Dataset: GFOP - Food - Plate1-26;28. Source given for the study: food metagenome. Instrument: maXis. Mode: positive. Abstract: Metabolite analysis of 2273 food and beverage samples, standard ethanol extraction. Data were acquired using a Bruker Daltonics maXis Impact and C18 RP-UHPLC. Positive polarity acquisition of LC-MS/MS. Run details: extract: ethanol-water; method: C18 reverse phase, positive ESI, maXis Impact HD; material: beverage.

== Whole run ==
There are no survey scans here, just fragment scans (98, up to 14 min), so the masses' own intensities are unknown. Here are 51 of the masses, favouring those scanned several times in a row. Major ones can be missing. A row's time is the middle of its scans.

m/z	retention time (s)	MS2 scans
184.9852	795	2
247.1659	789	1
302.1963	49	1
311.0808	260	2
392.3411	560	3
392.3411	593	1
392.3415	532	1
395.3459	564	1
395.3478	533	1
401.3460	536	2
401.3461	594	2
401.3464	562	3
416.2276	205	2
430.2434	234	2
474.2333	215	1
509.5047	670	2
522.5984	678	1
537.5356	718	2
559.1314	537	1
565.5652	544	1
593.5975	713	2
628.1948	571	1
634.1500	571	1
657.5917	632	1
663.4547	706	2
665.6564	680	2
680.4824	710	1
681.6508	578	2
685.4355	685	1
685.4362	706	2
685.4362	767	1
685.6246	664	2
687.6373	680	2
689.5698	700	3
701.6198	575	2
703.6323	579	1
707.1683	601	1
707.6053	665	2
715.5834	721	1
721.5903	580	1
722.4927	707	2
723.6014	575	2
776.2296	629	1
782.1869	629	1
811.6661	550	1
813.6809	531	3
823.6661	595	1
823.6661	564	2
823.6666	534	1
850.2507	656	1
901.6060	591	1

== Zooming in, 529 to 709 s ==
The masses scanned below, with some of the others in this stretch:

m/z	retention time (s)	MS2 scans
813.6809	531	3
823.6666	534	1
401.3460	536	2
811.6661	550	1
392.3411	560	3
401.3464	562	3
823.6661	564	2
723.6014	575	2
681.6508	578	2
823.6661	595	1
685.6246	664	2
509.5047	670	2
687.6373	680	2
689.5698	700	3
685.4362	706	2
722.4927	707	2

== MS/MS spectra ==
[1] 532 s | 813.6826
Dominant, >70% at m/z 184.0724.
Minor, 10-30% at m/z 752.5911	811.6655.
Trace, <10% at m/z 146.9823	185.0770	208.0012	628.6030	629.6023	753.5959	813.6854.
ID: Ion C47H94N2O6P+, likely [M+H]+ of C47H93N2O6P; structure open. Confidence 0.88.
Assigned peaks: m/z 813.6854 precursor; m/z 628.6030 C42H78NO2+; m/z 184.0724 C5H15NO4P+

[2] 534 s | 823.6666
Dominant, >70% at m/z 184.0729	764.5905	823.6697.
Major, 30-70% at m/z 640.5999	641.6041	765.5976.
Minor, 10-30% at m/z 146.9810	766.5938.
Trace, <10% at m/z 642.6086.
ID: Ion C46H93N2NaO6P+, likely [M+Na]+ of C46H93N2O6P; structure open. Confidence 0.89.
Assigned peaks: m/z 823.6697 precursor; m/z 764.5905 C43H84NNaO6P+

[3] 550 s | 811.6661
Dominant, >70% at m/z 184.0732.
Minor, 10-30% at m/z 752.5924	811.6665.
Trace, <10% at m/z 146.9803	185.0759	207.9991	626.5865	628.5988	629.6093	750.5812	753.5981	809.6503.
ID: Likely the lipid SM 42:3;O2 (C47H91N2O6P, [M+H]+). Confidence 0.81.
Assigned peaks: m/z 811.6665 precursor; m/z 752.5924 C44H83NO6P+; m/z 626.5865 C42H76NO2+; m/z 184.0732 C5H15NO4P+

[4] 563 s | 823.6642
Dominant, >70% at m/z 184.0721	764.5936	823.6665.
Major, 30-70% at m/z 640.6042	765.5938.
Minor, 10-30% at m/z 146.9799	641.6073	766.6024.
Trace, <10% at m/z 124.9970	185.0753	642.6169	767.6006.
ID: Ion formula probably C46H93N2NaO6P+. Confidence 0.89.
Assigned peaks: m/z 823.6665 precursor; m/z 764.5936 C43H84NNaO6P+

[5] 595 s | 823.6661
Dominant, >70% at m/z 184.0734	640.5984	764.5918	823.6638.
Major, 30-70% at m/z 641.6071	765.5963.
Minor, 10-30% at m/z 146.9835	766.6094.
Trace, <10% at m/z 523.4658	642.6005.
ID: Ion C46H93N2NaO6P+, likely [M+Na]+ of C46H93N2O6P; structure open. Confidence 0.89.
Assigned peaks: m/z 823.6638 precursor; m/z 766.6094 C43H86NNaO6P+; m/z 764.5918 C43H84NNaO6P+; m/z 146.9835 C4H4O4P+

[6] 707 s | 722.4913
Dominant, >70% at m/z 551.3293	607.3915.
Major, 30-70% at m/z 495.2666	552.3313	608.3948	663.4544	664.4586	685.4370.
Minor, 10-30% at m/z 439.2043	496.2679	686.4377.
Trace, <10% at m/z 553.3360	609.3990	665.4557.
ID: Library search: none. No formula scored well.

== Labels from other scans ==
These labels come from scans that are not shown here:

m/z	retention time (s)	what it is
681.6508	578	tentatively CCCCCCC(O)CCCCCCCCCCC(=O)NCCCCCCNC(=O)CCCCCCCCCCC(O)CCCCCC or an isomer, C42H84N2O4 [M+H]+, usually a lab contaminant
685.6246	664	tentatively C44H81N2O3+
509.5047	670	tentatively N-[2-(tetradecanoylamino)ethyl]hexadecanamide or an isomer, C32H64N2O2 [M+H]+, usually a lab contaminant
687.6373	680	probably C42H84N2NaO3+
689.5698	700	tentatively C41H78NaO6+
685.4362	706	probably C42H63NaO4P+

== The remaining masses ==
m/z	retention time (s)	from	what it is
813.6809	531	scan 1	probably C47H93N2O6P [M+H]+
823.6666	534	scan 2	probably C46H93N2O6P [M+Na]+
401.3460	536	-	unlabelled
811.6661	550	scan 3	likely SM 42:3;O2, C47H91N2O6P [M+H]+
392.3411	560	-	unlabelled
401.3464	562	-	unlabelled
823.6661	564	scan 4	tentatively C46H93N2NaO6P+
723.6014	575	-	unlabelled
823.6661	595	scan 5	probably C46H93N2O6P [M+Na]+
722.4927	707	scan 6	unlabelled